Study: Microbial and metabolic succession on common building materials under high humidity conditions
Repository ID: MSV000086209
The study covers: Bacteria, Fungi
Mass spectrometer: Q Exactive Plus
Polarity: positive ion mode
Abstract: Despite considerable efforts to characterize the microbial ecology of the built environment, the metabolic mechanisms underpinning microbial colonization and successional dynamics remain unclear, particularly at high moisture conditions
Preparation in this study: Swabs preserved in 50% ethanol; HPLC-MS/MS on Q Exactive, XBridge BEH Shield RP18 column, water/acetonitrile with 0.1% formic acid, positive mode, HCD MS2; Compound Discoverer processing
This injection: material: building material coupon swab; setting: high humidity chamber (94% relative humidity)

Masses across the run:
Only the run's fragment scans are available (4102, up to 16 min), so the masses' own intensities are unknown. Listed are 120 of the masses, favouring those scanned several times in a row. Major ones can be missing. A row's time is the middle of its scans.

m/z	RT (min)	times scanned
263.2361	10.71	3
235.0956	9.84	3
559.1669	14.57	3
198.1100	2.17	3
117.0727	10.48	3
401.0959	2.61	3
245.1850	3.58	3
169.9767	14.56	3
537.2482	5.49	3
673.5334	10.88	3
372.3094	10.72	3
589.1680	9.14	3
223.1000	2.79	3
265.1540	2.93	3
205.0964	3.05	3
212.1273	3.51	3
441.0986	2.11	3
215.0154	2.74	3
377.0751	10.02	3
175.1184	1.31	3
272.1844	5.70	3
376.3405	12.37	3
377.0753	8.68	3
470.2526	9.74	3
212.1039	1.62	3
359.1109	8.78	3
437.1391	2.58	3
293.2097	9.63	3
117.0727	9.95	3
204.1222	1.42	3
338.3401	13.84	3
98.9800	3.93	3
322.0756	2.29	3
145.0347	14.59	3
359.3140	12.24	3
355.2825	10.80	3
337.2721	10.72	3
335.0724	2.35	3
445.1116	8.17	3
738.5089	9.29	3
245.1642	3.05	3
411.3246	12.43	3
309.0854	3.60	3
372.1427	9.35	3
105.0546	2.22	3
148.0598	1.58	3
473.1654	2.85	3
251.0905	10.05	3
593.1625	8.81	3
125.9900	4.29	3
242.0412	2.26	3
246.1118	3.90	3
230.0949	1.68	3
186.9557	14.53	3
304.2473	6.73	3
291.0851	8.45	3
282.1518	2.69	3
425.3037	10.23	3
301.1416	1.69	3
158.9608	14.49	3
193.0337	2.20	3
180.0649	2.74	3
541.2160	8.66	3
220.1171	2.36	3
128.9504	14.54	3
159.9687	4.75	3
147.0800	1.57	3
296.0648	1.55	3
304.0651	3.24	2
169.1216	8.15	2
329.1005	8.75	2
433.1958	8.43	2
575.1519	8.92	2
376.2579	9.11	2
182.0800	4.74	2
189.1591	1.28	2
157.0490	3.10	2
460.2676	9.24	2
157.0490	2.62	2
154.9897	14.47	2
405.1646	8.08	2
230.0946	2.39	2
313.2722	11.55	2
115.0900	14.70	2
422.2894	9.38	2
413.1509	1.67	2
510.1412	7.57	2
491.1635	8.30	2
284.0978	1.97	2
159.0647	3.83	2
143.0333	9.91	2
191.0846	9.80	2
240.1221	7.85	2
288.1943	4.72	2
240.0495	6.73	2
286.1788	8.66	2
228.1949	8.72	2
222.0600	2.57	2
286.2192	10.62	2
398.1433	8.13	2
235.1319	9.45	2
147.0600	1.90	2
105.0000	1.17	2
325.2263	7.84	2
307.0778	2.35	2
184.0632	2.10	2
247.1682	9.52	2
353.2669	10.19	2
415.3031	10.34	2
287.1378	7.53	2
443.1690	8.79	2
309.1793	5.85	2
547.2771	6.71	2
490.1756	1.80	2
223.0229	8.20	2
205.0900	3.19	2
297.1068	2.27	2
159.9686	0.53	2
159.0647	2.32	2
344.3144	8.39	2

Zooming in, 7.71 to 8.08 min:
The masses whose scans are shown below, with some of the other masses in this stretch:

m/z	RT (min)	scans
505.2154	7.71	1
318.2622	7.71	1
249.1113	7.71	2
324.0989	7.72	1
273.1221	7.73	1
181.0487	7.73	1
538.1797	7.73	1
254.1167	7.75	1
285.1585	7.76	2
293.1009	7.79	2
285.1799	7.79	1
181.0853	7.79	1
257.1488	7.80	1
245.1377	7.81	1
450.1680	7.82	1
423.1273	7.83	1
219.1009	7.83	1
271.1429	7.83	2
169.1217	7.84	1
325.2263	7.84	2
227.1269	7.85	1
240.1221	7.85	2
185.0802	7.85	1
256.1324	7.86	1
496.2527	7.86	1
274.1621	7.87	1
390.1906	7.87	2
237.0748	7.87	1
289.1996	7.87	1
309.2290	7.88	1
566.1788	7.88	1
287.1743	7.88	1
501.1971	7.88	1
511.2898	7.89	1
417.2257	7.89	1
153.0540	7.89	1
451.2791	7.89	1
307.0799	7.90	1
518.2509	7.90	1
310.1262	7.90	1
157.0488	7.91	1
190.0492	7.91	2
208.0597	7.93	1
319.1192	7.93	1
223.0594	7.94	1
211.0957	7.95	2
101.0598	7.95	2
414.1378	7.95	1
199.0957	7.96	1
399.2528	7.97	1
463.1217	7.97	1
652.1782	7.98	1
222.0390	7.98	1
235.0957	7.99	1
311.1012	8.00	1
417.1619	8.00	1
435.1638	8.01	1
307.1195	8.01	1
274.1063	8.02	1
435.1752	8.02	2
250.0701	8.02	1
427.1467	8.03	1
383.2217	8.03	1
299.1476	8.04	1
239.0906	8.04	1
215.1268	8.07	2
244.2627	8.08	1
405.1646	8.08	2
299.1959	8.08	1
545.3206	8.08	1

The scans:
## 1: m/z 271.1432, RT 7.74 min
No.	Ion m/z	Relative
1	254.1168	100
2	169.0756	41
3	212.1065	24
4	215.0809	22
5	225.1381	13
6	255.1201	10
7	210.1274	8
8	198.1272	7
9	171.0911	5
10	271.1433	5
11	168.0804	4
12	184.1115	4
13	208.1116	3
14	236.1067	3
Ion C16H19N2O2+, likely [M+H]+ of C16H18N2O2; structure open.
Peaks:
- 271.1433 C16H19N2O2+ (precursor)
- 254.1168 C16H16NO2+
- 225.1381 C15H17N2+
- 215.0809 C12H11N2O2+
- 212.1065 C14H14NO+
- 210.1274 C15H16N+
- 198.1272 C14H16N+
- 171.0911 C11H11N2+
- 169.0756 C11H9N2+
- 168.0804 C12H10N+
Structure candidates for C16H18N2O2 [M+H]+, most likely first:
- clavicipitic acid, CC(C)=CC1NC(C(=O)O)Cc2c[nH]c3cccc1c23: 24%
- CC1=CCc2cccc3[nH]cc(c23)CC(C(=O)O)NC1: 5%
- CC(C)=CCc1cccc2c(CC(=N)C(=O)O)c[nH]c12 (in silico): 5%
- C=C(C)C=Cc1cccc2[nH]cc(CC(N)C(=O)O)c12: 4%
- none of these: 62%

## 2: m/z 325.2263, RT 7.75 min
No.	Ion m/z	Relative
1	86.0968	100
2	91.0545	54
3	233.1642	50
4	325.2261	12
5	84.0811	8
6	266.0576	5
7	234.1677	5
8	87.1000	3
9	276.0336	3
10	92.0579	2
Level 2: Denatonium | C21H29N2O | [M]+ | CC[N+](CC)(CC(=O)Nc1c(C)cccc1C)Cc1ccccc1. Compound class: Organic acids and derivatives / Carboxylic acids and derivatives.
Peaks:
- 325.2261 C21H29N2O+ (precursor)
- 233.1642 C14H21N2O+
- 91.0545 C7H7+ benzyl/tropylium
- 86.0968 C5H12N+
- 84.0811 C5H10N+

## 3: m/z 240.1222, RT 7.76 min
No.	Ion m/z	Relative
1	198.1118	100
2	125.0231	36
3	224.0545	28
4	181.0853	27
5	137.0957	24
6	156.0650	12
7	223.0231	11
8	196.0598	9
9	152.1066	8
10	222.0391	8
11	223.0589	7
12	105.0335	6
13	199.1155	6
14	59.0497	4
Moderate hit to N-[1-(4-methoxy-6-oxopyran-2-yl)-2-methylpropyl]acetamide, COc1cc(C(NC(C)=O)C(C)C)oc(=O)c1; C12H17NO4 as [M+H]+. The formula is firmer than the structure. (Organoheterocyclic compounds / Pyrans).
Peaks:
- 198.1118 C10H16NO3+
- 181.0853 C10H13O3+
- 156.0650 C7H10NO3+
- 152.1066 C9H14NO+
- 137.0957 C9H13O+
- 125.0231 C6H5O3+

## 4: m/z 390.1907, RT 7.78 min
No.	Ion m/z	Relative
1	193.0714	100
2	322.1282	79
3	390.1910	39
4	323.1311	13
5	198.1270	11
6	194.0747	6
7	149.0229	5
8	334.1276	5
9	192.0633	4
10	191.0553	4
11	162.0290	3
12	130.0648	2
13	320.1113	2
C22H23N5O2, seen as [M+H]+. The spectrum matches Roquefortine C, C=CC(C)(C)C12CC3C(O)=NC(=Cc4cnc[nH]4)C(=O)N3C1Nc1ccccc12 (MSI level 2). Belongs to Organoheterocyclic compounds / Indoles and derivatives.
Peaks:
- 390.1910 C22H24N5O2+ (precursor)
- 322.1282 C17H16N5O2+ (*C12CC3C(O)=NC(=Cc4cnc[nH]4)C(=O)N3C1Nc1ccccc12)
- 198.1270 C14H16N+
- 193.0714 C8H9N4O2+
- 191.0553 C8H7N4O2+
- 162.0290 C7H4N3O2+
- 130.0648 C9H8N+

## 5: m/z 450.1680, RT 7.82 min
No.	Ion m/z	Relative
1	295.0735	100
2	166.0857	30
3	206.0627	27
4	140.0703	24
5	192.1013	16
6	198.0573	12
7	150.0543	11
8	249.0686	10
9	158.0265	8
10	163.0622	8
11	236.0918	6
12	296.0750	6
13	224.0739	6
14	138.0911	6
Ranked ion formulas (unconfirmed): C21H28N3O6S+, score 0.63. Top candidate: [M+H]+ of C21H27N3O6S. Assuming C21H28N3O6S+: assigned ions: 295.0735 C13H15N2O4S+, 249.0686 C12H13N2O2S+, 236.0918 C12H14NO4+, 224.0739 C11H14NO2S+, 206.0627 C11H12NOS+, 198.0573 C9H12NO2S+, 192.1013 C11H14NO2+, 166.0857 C9H12NO2+, 158.0265 C6H8NO2S+, 150.0543 C8H8NO2+, 140.0703 C7H10NO2+, 138.0911 C8H12NO+. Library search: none.

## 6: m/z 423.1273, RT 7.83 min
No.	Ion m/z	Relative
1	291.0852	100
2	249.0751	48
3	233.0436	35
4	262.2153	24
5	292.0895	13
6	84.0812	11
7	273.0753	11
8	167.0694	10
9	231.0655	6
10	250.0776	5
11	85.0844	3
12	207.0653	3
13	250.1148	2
Mass differences fit C5H8O4 to 291.0852. Low-mass fragments fit 84.0812 C5H10N+. Formula: undetermined. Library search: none.

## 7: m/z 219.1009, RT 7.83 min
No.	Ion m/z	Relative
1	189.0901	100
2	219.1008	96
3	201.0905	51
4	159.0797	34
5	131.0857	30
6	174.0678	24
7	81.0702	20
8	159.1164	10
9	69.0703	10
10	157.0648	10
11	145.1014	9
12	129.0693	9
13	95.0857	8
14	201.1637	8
Ion formula C13H15O3+; adduct and structure open.
Peaks:
- 219.1008 C13H15O3+ (precursor)
- 201.0905 C13H13O2+
- 189.0901 C12H13O2+
- 174.0678 C11H10O2+•
- 159.0797 C11H11O+
- 157.0648 C11H9O+
- 145.1014 C11H13+
- 131.0857 C10H11+
- 129.0693 C10H9+
- 95.0857 C7H11+
- 81.0702 C6H9+
- 69.0703 C5H9+

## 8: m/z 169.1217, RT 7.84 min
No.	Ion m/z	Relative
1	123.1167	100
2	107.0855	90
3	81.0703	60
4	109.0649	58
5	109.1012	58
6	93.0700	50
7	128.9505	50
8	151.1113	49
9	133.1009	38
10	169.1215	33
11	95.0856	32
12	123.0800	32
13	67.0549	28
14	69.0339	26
Ion formula C10H17O2+; adduct and structure open.
Peaks:
- 169.1215 C10H17O2+ (precursor)
- 151.1113 C10H15O+
- 133.1009 C10H13+
- 123.1167 C9H15+
- 123.0800 C8H11O+
- 109.1012 C8H13+
- 109.0649 C7H9O+
- 107.0855 C8H11+
- 95.0856 C7H11+
- 93.0700 C7H9+
- 81.0703 C6H9+
- 69.0339 C4H5O+
- 67.0549 C5H7+

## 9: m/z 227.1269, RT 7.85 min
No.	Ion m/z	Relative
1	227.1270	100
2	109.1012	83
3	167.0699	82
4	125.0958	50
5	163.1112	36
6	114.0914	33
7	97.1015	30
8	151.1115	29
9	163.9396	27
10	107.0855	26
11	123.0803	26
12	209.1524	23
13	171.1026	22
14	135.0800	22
Ion formula C12H19O4+; adduct and structure open.
Peaks:
- 227.1270 C12H19O4+ (precursor)
- 167.0699 C9H11O3+
- 163.1112 C11H15O+
- 151.1115 C10H15O+
- 135.0800 C9H11O+
- 125.0958 C8H13O+
- 123.0803 C8H11O+
- 109.1012 C8H13+
- 107.0855 C8H11+
- 97.1015 C7H13+

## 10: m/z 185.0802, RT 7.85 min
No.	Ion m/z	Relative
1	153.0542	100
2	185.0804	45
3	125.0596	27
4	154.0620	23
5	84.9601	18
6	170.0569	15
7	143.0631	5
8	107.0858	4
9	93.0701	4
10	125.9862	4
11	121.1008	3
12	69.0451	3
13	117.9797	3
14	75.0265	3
Formula C9H12O4, ion [M+H]+. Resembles 3,4,5-Trimethoxyphenol (COc1cc(O)cc(OC)c1OC) but not peak for peak; possibly an isomer. Belongs to Benzenoids / Phenols.
Peaks:
- 185.0804 C9H13O4+ (precursor)
- 170.0569 C8H10O4+•
- 154.0620 C8H10O3+•
- 153.0542 C8H9O3+
- 125.0596 C7H9O2+

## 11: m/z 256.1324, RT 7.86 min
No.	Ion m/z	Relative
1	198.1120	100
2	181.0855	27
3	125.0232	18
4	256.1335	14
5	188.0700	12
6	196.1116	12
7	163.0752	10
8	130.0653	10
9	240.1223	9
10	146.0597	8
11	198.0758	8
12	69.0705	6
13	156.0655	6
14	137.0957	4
Tentative composition C16H18NO2+. Much of the strong signal is not assigned to this ion.

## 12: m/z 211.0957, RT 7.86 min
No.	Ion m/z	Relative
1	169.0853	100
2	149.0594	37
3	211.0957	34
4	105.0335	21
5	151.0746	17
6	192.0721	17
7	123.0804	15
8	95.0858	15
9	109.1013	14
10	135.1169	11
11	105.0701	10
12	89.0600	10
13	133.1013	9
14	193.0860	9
Ion C11H15O4+, likely [M+H]+ of C11H14O4; structure open.
Peaks:
- 211.0957 C11H15O4+ (precursor)
- 193.0860 C11H13O3+
- 169.0853 C9H13O3+
- 151.0746 C9H11O2+
- 149.0594 C9H9O2+
- 133.1013 C10H13+
- 123.0804 C8H11O+
- 109.1013 C8H13+
- 105.0701 C8H9+
- 105.0335 C7H5O+
- 95.0858 C7H11+
- 89.0600 C4H9O2+

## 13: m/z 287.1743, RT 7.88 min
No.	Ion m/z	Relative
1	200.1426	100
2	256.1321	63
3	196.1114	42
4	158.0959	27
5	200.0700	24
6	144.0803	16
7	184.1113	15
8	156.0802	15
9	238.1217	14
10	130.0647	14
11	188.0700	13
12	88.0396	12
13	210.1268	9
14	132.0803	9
Ion C17H23N2O2+, likely [M+H]+ of C17H22N2O2; structure open.
Peaks:
- 256.1321 C16H18NO2+
- 238.1217 C16H16NO+
- 210.1268 C15H16N+
- 200.1426 C14H18N+
- 200.0700 C12H10NO2+
- 196.1114 C14H14N+
- 188.0700 C11H10NO2+
- 184.1113 C13H14N+
- 158.0959 C11H12N+
- 156.0802 C11H10N+
- 144.0803 C10H10N+
- 132.0803 C9H10N+
- 130.0647 C9H8N+
- 88.0396 C3H6NO2+
Structure candidates for C17H22N2O2 [M+H]+, most likely first:
- CNC(Cc1c[nH]c2cccc(CC=C(C)C)c12)C(=O)O: 27%
- CC(C)=CCC12CC(C(=O)O)N(C)C1Nc1ccccc12 (in silico): 5%
- none of these: 68%

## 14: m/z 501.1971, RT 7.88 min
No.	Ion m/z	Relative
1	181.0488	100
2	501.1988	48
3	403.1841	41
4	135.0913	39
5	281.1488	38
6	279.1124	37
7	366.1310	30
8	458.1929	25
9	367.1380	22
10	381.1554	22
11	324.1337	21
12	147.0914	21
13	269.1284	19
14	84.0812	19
Mass differences fit HNCO to 458.1929. Low-mass fragments fit 147.0914 C9H11N2+, 135.0913 C8H11N2+, 84.0812 C5H10N+. Commonly read as 84.0812 (lysine or pipecolate immonium), though other structures fit. Ranked ion formulas (unconfirmed): C24H29N4O8+, score 0.28; C27H30N2NaO6+, score 0.08. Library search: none.

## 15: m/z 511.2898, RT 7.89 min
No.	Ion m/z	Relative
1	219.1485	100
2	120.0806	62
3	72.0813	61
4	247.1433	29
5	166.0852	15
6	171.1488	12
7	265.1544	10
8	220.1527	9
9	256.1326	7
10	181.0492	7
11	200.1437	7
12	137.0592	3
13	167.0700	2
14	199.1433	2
Likely Bilaid A, CC(C)C(NC(=O)C(N)Cc1ccccc1)C(=O)NC(C(=O)NC(Cc1ccccc1)C(=O)O)C(C)C or a close isomer (C28H38N4O5, [M+H]+).
Peaks:
- 265.1544 C14H21N2O3+
- 256.1326 C16H18NO2+
- 247.1433 C14H19N2O2+
- 219.1485 C13H19N2O+
- 200.1437 C14H18N+
- 181.0492 C9H9O4+
- 171.1488 C9H19N2O+
- 166.0852 C9H12NO2+
- 120.0806 C8H10N+
- 72.0813 C4H10N+

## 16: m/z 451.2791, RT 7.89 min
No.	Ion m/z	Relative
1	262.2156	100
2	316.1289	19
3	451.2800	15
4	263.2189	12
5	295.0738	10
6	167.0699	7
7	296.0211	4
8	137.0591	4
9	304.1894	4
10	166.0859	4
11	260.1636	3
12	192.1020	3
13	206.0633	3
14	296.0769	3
Ranked ion formulas (unconfirmed): C24H39N2O6+, score 0.14. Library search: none.

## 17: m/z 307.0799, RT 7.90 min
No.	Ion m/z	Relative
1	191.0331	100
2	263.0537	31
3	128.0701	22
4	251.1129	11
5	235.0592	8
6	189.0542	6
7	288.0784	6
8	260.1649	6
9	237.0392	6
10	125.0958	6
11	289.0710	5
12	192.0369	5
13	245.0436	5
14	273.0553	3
Ion formula C15H15O7+; adduct and structure open.
Peaks:
- 289.0710 C15H13O6+
- 263.0537 C13H11O6+
- 245.0436 C13H9O5+
- 237.0392 C11H9O6+
- 235.0592 C12H11O5+
- 191.0331 C10H7O4+
- 189.0542 C11H9O3+

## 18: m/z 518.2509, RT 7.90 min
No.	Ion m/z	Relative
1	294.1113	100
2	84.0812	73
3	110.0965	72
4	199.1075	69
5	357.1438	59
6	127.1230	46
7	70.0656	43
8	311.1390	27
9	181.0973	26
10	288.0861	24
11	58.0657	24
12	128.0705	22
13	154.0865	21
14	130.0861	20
Low-mass fragments fit 154.0865 C8H12NO2+, 130.0861 C6H12NO2+, 128.0705 C6H10NO2+, 127.1230 C7H15N2+, 110.0965 C7H12N+, 84.0812 C5H10N+, 70.0656 C4H8N+, 58.0657 C3H8N+. Commonly read as 84.0812 (lysine or pipecolate immonium), 70.0656 (proline immonium), though other structures fit. Formula: undetermined. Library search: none.

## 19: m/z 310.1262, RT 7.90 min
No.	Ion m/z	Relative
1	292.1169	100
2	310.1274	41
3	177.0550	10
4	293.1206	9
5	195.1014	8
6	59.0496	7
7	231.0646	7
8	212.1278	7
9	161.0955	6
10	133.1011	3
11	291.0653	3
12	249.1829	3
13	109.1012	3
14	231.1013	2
Mass differences fit H2O to 292.1169. Ranked ion formulas (unconfirmed): C15H20NO6+, score 0.90. Top candidate: [M+H]+ of C15H19NO6. Assuming C15H20NO6+: peaks explained: 292.1169 C15H18NO5+, 231.0646 C13H11O4+, 212.1278 C11H18NO3+, 195.1014 C11H15O3+, 177.0550 C10H9O3+, 161.0955 C11H13O+, 59.0496 C3H7O+. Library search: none.

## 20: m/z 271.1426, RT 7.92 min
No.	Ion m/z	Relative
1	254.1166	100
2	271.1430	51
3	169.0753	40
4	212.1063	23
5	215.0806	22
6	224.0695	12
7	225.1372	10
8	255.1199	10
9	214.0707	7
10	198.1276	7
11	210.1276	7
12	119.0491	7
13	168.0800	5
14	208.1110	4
Ion C16H19N2O2+, likely [M+H]+ of C16H18N2O2; structure open.
Peaks:
- 271.1430 C16H19N2O2+ (precursor)
- 254.1166 C16H16NO2+
- 225.1372 C15H17N2+
- 215.0806 C12H11N2O2+
- 212.1063 C14H14NO+
- 210.1276 C15H16N+
- 208.1110 C15H14N+
- 198.1276 C14H16N+
- 169.0753 C11H9N2+
- 168.0800 C12H10N+
- 119.0491 C8H7O+
Structure candidates for C16H18N2O2 [M+H]+, most likely first:
- clavicipitic acid, CC(C)=CC1NC(C(=O)O)Cc2c[nH]c3cccc1c23: 24%
- CC1=CCc2cccc3[nH]cc(c23)CC(C(=O)O)NC1: 5%
- CC(C)=CCc1cccc2c(CC(=N)C(=O)O)c[nH]c12 (in silico): 5%
- C=C(C)C=Cc1cccc2[nH]cc(CC(N)C(=O)O)c12: 4%
- none of these: 62%

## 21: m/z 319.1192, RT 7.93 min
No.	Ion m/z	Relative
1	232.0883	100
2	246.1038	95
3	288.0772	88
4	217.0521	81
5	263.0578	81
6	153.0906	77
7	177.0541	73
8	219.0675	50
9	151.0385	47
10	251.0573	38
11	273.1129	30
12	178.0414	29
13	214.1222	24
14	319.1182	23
Ion C17H20ClN2O2+, likely [M+H]+ of C17H19ClN2O2; structure open.
Peaks:
- 319.1182 C17H20ClN2O2+ (precursor)
- 288.0772 C16H15ClNO2+
- 263.0578 C13H12ClN2O2+
- 251.0573 C12H12ClN2O2+
- 246.1038 C15H17ClN+
- 232.0883 C14H15ClN+
- 219.0675 C12H12ClN2+
- 217.0521 C12H10ClN2+
- 214.1222 C14H16NO+
- 178.0414 C10H9ClN+
- 153.0906 C9H13O2+

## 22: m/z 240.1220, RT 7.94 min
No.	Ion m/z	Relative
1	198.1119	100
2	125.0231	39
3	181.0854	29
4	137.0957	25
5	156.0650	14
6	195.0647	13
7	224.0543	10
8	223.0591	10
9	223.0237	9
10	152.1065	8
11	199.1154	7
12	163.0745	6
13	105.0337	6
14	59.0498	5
[M+H]+ of C12H17NO4. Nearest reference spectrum N-[1-(4-methoxy-6-oxopyran-2-yl)-2-methylpropyl]acetamide, COc1cc(C(NC(C)=O)C(C)C)oc(=O)c1; the fit is partial, so an isomer is as likely. Class: Organoheterocyclic compounds / Pyrans.
Peaks:
- 198.1119 C10H16NO3+
- 181.0854 C10H13O3+
- 156.0650 C7H10NO3+
- 152.1065 C9H14NO+
- 137.0957 C9H13O+
- 125.0231 C6H5O3+

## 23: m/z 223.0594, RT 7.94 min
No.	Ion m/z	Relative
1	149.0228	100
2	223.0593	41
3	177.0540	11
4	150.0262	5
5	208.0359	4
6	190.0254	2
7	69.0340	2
Ion C11H11O5+, likely [M+H]+ of C11H10O5; structure open.
Peaks:
- 223.0593 C11H11O5+ (precursor)
- 177.0540 C10H9O3+
- 149.0228 C8H5O3+
Structure candidates for C11H10O5 [M+H]+, most likely first:
- ethyl 2-(1,3-benzodioxol-5-yl)-2-oxoacetate, CCOC(=O)C(=O)c1ccc2c(c1)OCO2: 5%
- 2-(2-oxopropoxycarbonyl)benzoic acid, CC(=O)COC(=O)c1ccccc1C(=O)O: 4%
- 2-(oxiran-2-ylmethoxycarbonyl)benzoic acid, O=C(O)c1ccccc1C(=O)OCC1CO1: 3%
- none of these: 88%

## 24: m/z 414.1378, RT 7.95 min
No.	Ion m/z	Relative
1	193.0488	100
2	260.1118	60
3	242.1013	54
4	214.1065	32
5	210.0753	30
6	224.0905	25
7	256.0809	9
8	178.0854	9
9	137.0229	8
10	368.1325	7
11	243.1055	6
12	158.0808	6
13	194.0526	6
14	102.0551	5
Ion formula C18H24NO10+; adduct and structure open.
Peaks:
- 368.1325 C17H22NO8+
- 260.1118 C11H18NO6+
- 256.0809 C11H14NO6+
- 242.1013 C11H16NO5+
- 224.0905 C11H14NO4+
- 214.1065 C10H16NO4+
- 210.0753 C10H12NO4+
- 193.0488 C10H9O4+
- 178.0854 C10H12NO2+
- 158.0808 C7H12NO3+
- 137.0229 C7H5O3+
- 102.0551 C4H8NO2+

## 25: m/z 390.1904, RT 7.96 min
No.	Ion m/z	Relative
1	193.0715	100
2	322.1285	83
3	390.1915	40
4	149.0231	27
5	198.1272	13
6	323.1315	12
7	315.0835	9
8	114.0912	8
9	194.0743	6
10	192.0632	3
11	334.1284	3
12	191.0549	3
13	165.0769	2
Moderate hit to Roquefortine C, C=CC(C)(C)C12CC3C(O)=NC(=Cc4cnc[nH]4)C(=O)N3C1Nc1ccccc12; C22H23N5O2 as [M+H]+. The formula is firmer than the structure. Compound class: Organoheterocyclic compounds > Indoles and derivatives.
Peaks:
- 390.1915 C22H24N5O2+ (precursor)
- 334.1284 C18H16N5O2+
- 322.1285 C17H16N5O2+
- 198.1272 C14H16N+
- 193.0715 C8H9N4O2+
- 165.0769 C7H9N4O+

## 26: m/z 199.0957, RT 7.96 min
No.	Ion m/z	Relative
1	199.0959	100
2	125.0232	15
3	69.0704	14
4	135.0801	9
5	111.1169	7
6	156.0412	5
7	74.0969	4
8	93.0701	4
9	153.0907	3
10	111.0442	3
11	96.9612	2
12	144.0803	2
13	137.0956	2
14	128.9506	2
Ion C10H15O4+, likely [M+H]+ of C10H14O4; structure open.
Peaks:
- 199.0959 C10H15O4+ (precursor)
- 156.0412 C7H8O4+•
- 153.0907 C9H13O2+
- 137.0956 C9H13O+
- 135.0801 C9H11O+
- 125.0232 C6H5O3+
- 111.1169 C8H15+
- 111.0442 C6H7O2+
- 93.0701 C7H9+
- 69.0704 C5H9+

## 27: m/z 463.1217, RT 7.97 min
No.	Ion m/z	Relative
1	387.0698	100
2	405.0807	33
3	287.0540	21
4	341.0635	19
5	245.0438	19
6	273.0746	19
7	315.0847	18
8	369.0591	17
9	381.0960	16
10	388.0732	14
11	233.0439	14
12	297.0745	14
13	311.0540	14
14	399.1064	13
Ion formula C22H23O11+; adduct and structure open.
Peaks:
- 405.0807 C19H17O10+
- 399.1064 C21H19O8+
- 387.0698 C19H15O9+
- 381.0960 C21H17O7+
- 369.0591 C19H13O8+
- 341.0635 C18H13O7+
- 315.0847 C17H15O6+
- 311.0540 C17H11O6+
- 297.0745 C17H13O5+
- 287.0540 C15H11O6+
- 273.0746 C15H13O5+
- 245.0438 C13H9O5+
- 233.0439 C12H9O5+

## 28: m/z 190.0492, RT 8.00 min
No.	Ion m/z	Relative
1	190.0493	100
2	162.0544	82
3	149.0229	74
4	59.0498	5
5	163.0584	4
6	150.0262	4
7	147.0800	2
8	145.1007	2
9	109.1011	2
Ion formula C10H8NO3+; adduct and structure open.
Peaks:
- 190.0493 C10H8NO3+ (precursor)
- 162.0544 C9H8NO2+
- 149.0229 C8H5O3+

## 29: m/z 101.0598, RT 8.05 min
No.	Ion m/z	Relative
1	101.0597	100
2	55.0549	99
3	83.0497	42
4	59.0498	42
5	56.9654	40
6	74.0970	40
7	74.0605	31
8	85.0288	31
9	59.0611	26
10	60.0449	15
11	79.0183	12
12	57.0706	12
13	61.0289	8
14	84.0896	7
Ion C5H9O2+, likely [M+H]+ of C5H8O2; structure open.
Peaks:
- 101.0597 C5H9O2+ (precursor)
- 85.0288 C4H5O2+
- 83.0497 C5H7O+
- 61.0289 C2H5O2+
- 59.0498 C3H7O+
- 57.0706 C4H9+
- 55.0549 C4H7+
Structure candidates for C5H8O2 [M+H]+, most likely first:
- Acetylacetone, CC(=O)CC(C)=O: 21%
- Gamma-Valerolactone, CC1CCC(=O)O1: 4%
- 3,3-Dimethylacrylic acid, CC(C)=CC(=O)O: 4%
- Glutaraldehyde, O=CCCCC=O: 4%
- Tiglic acid, CC=C(C)C(=O)O: 3%
- none of these: 64%

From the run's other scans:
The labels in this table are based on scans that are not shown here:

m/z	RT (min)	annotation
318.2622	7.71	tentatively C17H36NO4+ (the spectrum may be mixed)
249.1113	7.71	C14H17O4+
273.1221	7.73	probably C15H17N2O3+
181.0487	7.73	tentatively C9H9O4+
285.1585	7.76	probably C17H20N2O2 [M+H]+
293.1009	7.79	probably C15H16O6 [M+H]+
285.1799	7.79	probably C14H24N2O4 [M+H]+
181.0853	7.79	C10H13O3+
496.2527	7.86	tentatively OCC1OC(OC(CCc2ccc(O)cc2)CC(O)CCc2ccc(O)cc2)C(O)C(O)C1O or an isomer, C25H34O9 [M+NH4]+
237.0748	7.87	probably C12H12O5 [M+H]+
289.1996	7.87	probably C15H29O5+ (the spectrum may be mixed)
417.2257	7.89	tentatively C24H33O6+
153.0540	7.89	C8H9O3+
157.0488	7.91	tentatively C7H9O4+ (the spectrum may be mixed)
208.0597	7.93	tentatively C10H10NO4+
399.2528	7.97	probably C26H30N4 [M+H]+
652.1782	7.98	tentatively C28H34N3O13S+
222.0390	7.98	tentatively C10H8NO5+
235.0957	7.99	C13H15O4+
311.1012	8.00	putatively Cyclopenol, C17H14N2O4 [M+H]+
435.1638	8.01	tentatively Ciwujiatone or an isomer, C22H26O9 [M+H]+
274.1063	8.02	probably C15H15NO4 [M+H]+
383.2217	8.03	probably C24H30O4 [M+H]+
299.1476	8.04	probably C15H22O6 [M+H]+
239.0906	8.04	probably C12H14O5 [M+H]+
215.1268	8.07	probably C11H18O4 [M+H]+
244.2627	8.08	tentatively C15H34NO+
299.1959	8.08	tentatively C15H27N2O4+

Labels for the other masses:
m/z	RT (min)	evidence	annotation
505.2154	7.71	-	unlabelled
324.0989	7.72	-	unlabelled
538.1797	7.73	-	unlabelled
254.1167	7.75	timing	probably [M+H-NH3]+ of the molecule that gives 271.1429 (C16H18N2O2)
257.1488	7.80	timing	probably [M+NH4]+ of the molecule that gives 240.1221 (C12H17NO4)
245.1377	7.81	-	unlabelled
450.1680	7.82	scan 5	unlabelled
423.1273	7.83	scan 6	unlabelled
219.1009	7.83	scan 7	C13H15O3+
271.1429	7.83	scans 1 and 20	probably C16H18N2O2 [M+H]+
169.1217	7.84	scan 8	C10H17O2+
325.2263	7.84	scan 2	putatively Denatonium, C21H29N2O [M]+, usually a lab contaminant
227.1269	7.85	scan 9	C12H19O4+
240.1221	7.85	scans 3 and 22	tentatively N-[1-(4-methoxy-6-oxopyran-2-yl)-2-methylpropyl]acetamide or an isomer, C12H17NO4 [M+H]+
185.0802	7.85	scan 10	tentatively 3,4,5-Trimethoxyphenol or an isomer, C9H12O4 [M+H]+
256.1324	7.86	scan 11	tentatively C16H18NO2+ (the spectrum may be mixed)
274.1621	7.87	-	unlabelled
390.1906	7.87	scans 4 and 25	putatively Roquefortine C, C22H23N5O2 [M+H]+
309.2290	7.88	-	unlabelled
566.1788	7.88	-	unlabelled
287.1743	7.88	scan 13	probably C17H22N2O2 [M+H]+
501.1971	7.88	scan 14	unlabelled
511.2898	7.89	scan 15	likely Bilaid A or an isomer, C28H38N4O5 [M+H]+
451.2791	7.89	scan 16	unlabelled
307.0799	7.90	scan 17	C15H15O7+
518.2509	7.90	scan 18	unlabelled
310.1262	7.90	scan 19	unlabelled
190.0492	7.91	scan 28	C10H8NO3+
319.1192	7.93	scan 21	probably C17H19ClN2O2 [M+H]+
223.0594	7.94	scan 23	probably C11H10O5 [M+H]+
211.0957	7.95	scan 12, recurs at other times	probably C11H14O4 [M+H]+ (perhaps background, or a peak's tail)
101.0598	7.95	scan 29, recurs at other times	probably C5H8O2 [M+H]+ (perhaps background, or a peak's tail)
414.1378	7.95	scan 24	C18H24NO10+
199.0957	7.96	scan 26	probably C10H14O4 [M+H]+
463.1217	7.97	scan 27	C22H23O11+
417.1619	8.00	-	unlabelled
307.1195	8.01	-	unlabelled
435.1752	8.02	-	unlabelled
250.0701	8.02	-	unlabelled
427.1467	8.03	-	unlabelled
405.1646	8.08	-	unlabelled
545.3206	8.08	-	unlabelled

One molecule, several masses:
- At 7.83 min, 2 masses probably come from one molecule, C16H18N2O2: 271.1429 [M+H]+ and 254.1167 [M+H-NH3]+.
- At 7.85 min, 2 masses probably come from one molecule, tentatively N-[1-(4-methoxy-6-oxopyran-2-yl)-2-methylpropyl]acetamide or an isomer (C12H17NO4): 240.1221 [M+H]+ and 257.1488 [M+NH4]+.